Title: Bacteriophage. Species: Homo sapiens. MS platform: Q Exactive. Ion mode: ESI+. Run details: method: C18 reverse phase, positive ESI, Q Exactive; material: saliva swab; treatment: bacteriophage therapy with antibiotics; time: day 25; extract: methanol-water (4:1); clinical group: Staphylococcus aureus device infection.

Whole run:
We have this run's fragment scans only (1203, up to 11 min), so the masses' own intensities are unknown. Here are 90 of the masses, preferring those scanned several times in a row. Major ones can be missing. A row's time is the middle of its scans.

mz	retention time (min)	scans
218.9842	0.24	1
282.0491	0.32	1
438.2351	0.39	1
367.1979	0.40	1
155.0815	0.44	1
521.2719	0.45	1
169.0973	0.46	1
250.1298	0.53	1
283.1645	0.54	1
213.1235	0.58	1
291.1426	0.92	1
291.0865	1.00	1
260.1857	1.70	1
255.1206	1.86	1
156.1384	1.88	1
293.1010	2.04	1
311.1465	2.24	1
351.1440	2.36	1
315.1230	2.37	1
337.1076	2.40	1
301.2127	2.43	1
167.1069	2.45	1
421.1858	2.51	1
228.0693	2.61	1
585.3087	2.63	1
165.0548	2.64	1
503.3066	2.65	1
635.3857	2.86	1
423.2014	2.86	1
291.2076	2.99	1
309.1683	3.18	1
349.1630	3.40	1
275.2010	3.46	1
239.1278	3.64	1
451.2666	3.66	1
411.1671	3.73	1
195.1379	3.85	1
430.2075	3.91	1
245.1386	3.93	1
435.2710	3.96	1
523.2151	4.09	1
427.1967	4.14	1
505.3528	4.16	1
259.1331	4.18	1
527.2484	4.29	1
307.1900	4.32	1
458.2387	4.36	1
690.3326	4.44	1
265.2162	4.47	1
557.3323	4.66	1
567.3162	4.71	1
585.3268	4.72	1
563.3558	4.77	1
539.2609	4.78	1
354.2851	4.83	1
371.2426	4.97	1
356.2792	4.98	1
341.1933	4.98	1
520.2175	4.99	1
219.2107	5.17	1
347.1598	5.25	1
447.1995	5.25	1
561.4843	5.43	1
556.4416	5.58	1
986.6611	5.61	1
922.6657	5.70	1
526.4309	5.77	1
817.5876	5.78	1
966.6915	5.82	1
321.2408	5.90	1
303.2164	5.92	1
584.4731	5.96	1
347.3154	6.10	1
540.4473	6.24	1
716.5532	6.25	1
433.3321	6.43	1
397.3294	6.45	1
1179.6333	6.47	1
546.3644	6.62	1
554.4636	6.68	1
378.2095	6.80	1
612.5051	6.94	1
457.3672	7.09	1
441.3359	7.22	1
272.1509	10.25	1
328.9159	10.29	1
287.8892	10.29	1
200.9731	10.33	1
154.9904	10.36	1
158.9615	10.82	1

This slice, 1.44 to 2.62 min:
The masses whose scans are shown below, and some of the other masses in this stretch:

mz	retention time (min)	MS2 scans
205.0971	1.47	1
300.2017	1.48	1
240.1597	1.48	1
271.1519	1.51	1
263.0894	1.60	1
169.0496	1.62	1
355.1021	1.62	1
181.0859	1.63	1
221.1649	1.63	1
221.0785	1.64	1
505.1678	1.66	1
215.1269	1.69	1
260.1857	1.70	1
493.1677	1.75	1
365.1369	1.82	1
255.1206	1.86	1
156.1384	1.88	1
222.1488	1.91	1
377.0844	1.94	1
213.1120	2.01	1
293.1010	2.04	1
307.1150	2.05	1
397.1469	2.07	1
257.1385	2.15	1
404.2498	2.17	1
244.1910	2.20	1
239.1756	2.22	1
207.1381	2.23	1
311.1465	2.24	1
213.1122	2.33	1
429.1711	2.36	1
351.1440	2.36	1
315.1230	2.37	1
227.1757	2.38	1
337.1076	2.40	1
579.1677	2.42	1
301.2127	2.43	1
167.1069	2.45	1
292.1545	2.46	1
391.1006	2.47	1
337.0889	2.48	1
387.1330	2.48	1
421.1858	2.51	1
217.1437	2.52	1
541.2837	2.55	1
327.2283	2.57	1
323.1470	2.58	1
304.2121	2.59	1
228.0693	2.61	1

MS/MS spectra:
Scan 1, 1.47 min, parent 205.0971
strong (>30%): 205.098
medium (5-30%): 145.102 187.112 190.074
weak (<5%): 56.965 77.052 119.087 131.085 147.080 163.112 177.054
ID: Ion formula C11H13N2O2+; adduct and structure open. Confidence 0.99.
Peak formulas, by exact mass: 119.087: C9H11+ (loss of C2H2N2O2) | 131.085: C10H11+ (loss of CH2N2O2) | 147.080: C10H11O+ (loss of CH2N2O) | 190.074: C10H10N2O2+• | 205.098: C11H13N2O2+ precursor

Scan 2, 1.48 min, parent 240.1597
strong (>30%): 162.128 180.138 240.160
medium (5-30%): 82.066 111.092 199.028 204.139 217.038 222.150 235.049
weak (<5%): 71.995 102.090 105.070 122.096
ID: Ion formula probably C13H22NO3+. Confidence 0.79.
Peak formulas, by exact mass: 82.066: C5H8N+ (loss of C8H14O3) | 105.070: C8H9+ (loss of C5H13NO3) | 122.096: C8H12N+ (loss of C5H10O3) | 162.128: C11H16N+ (loss of C2H6O3) | 180.138: C11H18NO+ (loss of C2H4O2) | 204.139: C13H18NO+ (loss of 2 H2O) | 222.150: C13H20NO2+ (loss of H2O) | 240.160: C13H22NO3+ precursor

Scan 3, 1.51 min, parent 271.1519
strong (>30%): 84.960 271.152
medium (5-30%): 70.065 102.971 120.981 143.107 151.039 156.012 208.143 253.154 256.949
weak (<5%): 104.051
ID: Low-mass fragments fit 143.107 C8H15O2+, 70.065 C4H8N+.

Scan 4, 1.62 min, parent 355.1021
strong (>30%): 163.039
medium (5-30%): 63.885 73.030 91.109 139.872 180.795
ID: C16H19O9+; most likely C16H18O9 as [M+H]+. No structure assigned. Confidence 0.70.
Possible structures for C16H18O9 [M+H]+ (probability): Chlorogenic Acid, O=C(C=Cc1ccc(O)c(O)c1)OC1CC(O)(C(=O)O)CC(O)C1O: 33% | not listed: 67%
Peak formulas, by exact mass: 163.039: C9H7O3+ (loss of C7H12O6)

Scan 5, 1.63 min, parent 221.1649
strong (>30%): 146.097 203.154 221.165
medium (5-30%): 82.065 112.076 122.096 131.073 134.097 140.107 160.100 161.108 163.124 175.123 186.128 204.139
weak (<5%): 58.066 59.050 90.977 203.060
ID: C13H21N2O+; most likely C13H20N2O as [M+H]+. No structure assigned. Confidence 0.86.
Peak formulas, by exact mass: 58.066: C3H8N+ (loss of C10H13NO) | 59.050: C3H7O+ (loss of C10H14N2) | 82.065: C5H8N+ (loss of C8H13NO) | 112.076: C6H10NO+ (loss of C7H11N) | 122.096: C8H12N+ (loss of C5H9NO) | 134.097: C9H12N+ (loss of C4H9NO) | 140.107: C8H14NO+ (loss of C5H7N) | 146.097: C10H12N+ (loss of C3H9NO) | 160.100: C10H12N2+• | 161.108: C10H13N2+ (loss of C3H8O) | 163.124: C10H15N2+ (loss of C3H6O) | 175.123: C11H15N2+ (loss of C2H6O) | 186.128: C13H16N+ (loss of H2O + NH3) | 203.154: C13H19N2+ (loss of H2O) | 204.139: C13H18NO+ (loss of NH3) | 221.165: C13H21N2O+ precursor

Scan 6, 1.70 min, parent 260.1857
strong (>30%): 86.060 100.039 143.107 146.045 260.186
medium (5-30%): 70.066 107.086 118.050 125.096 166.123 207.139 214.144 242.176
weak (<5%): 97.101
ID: Ion formula C13H26NO4+; adduct and structure open. Confidence 0.94.
Peak formulas, by exact mass: 70.066: C4H8N+ (loss of C9H18O4) | 86.060: C4H8NO+ (loss of C9H18O3) | 97.101: C7H13+ (loss of C6H13NO4) | 100.039: C4H6NO2+ (loss of C9H20O2) | 107.086: C8H11+ | 118.050: C4H8NO3+ (loss of C9H18O) | 125.096: C8H13O+ (loss of C5H13NO3) | 143.107: C8H15O2+ (loss of C5H11NO2) | 146.045: C5H8NO4+ (loss of C8H18) | 166.123: C10H16NO+ | 207.139: C13H19O2+ (loss of 2 H2O + NH3) | 214.144: C11H20NO3+ (loss of C2H6O) | 242.176: C13H24NO3+ (loss of H2O) | 260.186: C13H26NO4+ precursor

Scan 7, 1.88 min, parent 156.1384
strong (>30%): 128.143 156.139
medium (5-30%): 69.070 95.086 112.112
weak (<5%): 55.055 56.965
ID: C9H18NO+; most likely C9H17NO as [M+H]+. No structure assigned. Confidence 0.73.
Peak formulas, by exact mass: 55.055: C4H7+ (loss of C5H11NO) | 69.070: C5H9+ (loss of C4H9NO) | 95.086: C7H11+ (loss of C2H7NO) | 112.112: C7H14N+ (loss of C2H4O) | 128.143: C8H18N+ (loss of CO) | 156.139: C9H18NO+ precursor

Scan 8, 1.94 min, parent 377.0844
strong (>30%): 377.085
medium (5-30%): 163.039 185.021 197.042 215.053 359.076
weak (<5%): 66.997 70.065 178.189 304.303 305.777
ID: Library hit: Chlorogenic Acid; C16H18O9; [M+Na]+; O=C(C=Cc1ccc(O)c(O)c1)OC1CC(O)(C(=O)O)CC(O)C1O.
Peak formulas, by exact mass: 163.039: C9H7O3+ caffeoyl acylium | 185.021: C9H6NaO3+ (loss of C7H12O6) | 197.042: C7H10NaO5+ (loss of C9H8O4) | 215.053: C7H12NaO6+ (loss of C9H6O3) | 377.085: C16H18NaO9+ precursor

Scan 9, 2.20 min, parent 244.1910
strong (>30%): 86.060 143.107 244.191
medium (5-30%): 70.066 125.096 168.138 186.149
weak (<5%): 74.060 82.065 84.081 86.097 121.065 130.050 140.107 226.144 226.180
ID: C13H26NO3+; most likely C13H25NO3 as [M+H]+. No structure assigned. Confidence 0.84.
Peak formulas, by exact mass: 70.066: C4H8N+ (loss of C9H18O3) | 74.060: C3H8NO+ (loss of C10H18O2) | 82.065: C5H8N+ (loss of C8H18O3) | 84.081: C5H10N+ (loss of C8H16O3) | 86.060: C4H8NO+ (loss of C9H18O2) | 86.097: C5H12N+ (loss of C8H14O3) | 121.065: C8H9O+ | 125.096: C8H13O+ (loss of C5H13NO2) | 130.050: C5H8NO3+ (loss of C8H18) | 140.107: C8H14NO+ (loss of C5H12O2) | 143.107: C8H15O2+ (loss of C5H11NO) | 168.138: C10H18NO+ (loss of C3H8O2) | 186.149: C10H20NO2+ (loss of C3H6O) | 226.180: C13H24NO2+ (loss of H2O) | 244.191: C13H26NO3+ precursor

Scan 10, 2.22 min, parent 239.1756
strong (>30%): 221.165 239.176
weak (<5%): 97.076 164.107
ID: Ion formula C13H23N2O2+; adduct and structure open. Confidence 0.99.
Peak formulas, by exact mass: 97.076: C5H9N2+ (loss of C8H14O2) | 164.107: C10H14NO+ (loss of C3H9NO) | 221.165: C13H21N2O+ (loss of H2O) | 239.176: C13H23N2O2+ precursor

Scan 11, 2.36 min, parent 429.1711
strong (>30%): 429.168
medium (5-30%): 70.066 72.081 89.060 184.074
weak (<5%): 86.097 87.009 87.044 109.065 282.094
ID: Low-mass fragments fit 109.065 C7H9O+, 89.060 C4H9O2+, 87.044 C4H7O2+, 86.097 C5H12N+, 72.081 C4H10N+, 70.066 C4H8N+.

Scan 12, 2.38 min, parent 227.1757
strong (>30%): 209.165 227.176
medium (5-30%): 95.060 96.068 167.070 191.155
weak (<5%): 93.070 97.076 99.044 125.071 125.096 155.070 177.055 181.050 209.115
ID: Ion formula C12H23N2O2+; adduct and structure open. Confidence 0.96.
Peak formulas, by exact mass: 93.070: C7H9+ (loss of C5H14N2O2) | 95.060: C5H7N2+ (loss of C7H16O2) | 97.076: C5H9N2+ (loss of C7H14O2) | 99.044: C5H7O2+ (loss of C7H16N2) | 125.071: C6H9N2O+ (loss of C6H14O) | 125.096: C8H13O+ (loss of C4H10N2O) | 191.155: C12H19N2+ (loss of 2 H2O) | 209.165: C12H21N2O+ (loss of H2O) | 227.176: C12H23N2O2+ precursor

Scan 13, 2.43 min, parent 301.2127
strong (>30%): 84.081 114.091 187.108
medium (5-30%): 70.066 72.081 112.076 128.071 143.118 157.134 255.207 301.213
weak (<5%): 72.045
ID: Ion formula C15H29N2O4+; adduct and structure open. Confidence 0.98.
Peak formulas, by exact mass: 70.066: C4H8N+ | 72.045: C3H6NO+ | 72.081: C4H10N+ | 84.081: C5H10N+ | 112.076: C6H10NO+ (loss of C9H19NO3) | 114.091: C6H12NO+ (loss of C9H17NO3) | 128.071: C6H10NO2+ (loss of C9H19NO2) | 143.118: C7H15N2O+ (loss of C8H14O3) | 157.134: C8H17N2O+ (loss of C7H12O3) | 187.108: C8H15N2O3+ (loss of C7H14O) | 255.207: C14H27N2O2+ (loss of CH2O2) | 301.213: C15H29N2O4+ precursor

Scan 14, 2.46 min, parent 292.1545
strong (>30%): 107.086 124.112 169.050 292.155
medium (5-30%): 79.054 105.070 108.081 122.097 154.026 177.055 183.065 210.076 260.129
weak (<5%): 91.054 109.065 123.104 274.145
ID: C16H22NO4+; most likely C16H21NO4 as [M+H]+. No structure assigned. Confidence 0.72.
Peak formulas, by exact mass: 79.054: C6H7+ | 91.054: C7H7+ | 105.070: C8H9+ (loss of C8H13NO4) | 107.086: C8H11+ (loss of C8H11NO4) | 108.081: C7H10N+ (loss of C9H12O4) | 109.065: C7H9O+ (loss of C9H13NO3) | 122.097: C8H12N+ (loss of C8H10O4) | 124.112: C8H14N+ (loss of C8H8O4) | 169.050: C8H9O4+ (loss of C8H13N) | 177.055: C10H9O3+ (loss of C6H13NO) | 183.065: C9H11O4+ (loss of C7H11N) | 210.076: C10H12NO4+ (loss of C6H10) | 260.129: C15H18NO3+ (loss of CH4O) | 292.155: C16H22NO4+ precursor

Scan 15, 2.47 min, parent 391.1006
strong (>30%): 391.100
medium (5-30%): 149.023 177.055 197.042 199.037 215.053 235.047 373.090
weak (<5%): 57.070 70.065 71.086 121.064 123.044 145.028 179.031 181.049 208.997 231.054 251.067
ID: Losses from the precursor: H2O to 373.090. Low-mass fragments fit 123.044 C7H7O2+, 71.086 C5H11+, 70.065 C4H8N+, 57.070 C4H9+.

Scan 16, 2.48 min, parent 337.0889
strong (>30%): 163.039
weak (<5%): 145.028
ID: Ranked ion formulas (unconfirmed): C14H18NaO8+, score 0.26; C11H17N2O10+, score 0.10.

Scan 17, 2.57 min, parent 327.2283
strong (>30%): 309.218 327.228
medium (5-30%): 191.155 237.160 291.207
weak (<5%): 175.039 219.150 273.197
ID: Ion formula probably C17H31N2O4+. Confidence 0.70.
Peak formulas, by exact mass: 175.039: C10H7O3+ | 191.155: C12H19N2+ (loss of C5H12O4) | 237.160: C13H21N2O2+ (loss of C4H10O2) | 273.197: C17H25N2O+ (loss of 3 H2O) | 291.207: C17H27N2O2+ (loss of 2 H2O) | 309.218: C17H29N2O3+ (loss of H2O) | 327.228: C17H31N2O4+ precursor

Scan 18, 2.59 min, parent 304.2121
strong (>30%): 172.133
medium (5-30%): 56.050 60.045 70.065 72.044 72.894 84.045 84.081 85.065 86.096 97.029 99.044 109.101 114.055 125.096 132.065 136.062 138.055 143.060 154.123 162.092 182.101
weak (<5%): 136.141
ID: Ion formula C15H30NO5+; adduct and structure open. Confidence 0.91.
Peak formulas, by exact mass: 56.050: C3H6N+ | 60.045: C2H6NO+ | 70.065: C4H8N+ | 72.044: C3H6NO+ | 84.045: C4H6NO+ | 84.081: C5H10N+ | 85.065: C5H9O+ | 86.096: C5H12N+ | 97.029: C5H5O2+ | 99.044: C5H7O2+ | 109.101: C8H13+ (loss of C7H17NO5) | 114.055: C5H8NO2+ (loss of C10H22O3) | 125.096: C8H13O+ (loss of C7H17NO4) | 132.065: C5H10NO3+ (loss of C10H20O2) | 138.055: C7H8NO2+ | 154.123: C9H16NO+ (loss of C6H14O4) | 162.092: C10H12NO+ | 172.133: C9H18NO2+ (loss of C6H12O3)

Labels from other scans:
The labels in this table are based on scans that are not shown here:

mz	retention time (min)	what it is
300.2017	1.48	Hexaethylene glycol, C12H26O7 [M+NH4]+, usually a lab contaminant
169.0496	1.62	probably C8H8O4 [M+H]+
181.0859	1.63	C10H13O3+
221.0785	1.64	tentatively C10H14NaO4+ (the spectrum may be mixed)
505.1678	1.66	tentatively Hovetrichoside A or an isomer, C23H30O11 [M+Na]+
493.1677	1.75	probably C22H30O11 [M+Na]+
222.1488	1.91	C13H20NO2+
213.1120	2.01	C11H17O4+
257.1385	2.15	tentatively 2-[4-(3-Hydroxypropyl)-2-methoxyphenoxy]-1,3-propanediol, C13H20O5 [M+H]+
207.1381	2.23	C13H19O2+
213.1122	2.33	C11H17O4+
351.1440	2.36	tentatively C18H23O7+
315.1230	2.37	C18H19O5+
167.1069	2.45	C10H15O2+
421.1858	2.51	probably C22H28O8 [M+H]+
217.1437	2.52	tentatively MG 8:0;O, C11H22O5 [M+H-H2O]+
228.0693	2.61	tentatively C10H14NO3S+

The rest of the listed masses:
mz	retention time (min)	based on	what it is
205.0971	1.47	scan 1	C11H13N2O2+
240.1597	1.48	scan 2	tentatively C13H22NO3+
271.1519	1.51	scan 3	unlabelled
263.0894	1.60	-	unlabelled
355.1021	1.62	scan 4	probably C16H18O9 [M+H]+
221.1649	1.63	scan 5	probably C13H20N2O [M+H]+
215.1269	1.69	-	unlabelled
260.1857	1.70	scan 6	C13H26NO4+
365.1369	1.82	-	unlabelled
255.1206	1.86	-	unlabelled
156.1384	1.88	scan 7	probably C9H17NO [M+H]+
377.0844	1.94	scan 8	putatively Chlorogenic Acid, C16H18O9 [M+Na]+
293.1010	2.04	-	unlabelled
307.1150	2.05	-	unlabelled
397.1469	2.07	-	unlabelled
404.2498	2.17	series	likely a PEG-type polymer or detergent, one of a series with steps of C2H4O
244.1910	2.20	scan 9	probably C13H25NO3 [M+H]+
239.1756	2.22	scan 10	C13H23N2O2+
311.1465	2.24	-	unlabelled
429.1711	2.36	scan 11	unlabelled
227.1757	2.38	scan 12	C12H23N2O2+
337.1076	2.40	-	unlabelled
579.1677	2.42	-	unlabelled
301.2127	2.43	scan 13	C15H29N2O4+
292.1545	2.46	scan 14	probably C16H21NO4 [M+H]+
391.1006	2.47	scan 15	unlabelled
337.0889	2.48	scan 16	unlabelled
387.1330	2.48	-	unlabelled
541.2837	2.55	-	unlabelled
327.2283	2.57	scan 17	tentatively C17H31N2O4+
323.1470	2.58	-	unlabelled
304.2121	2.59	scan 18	C15H30NO5+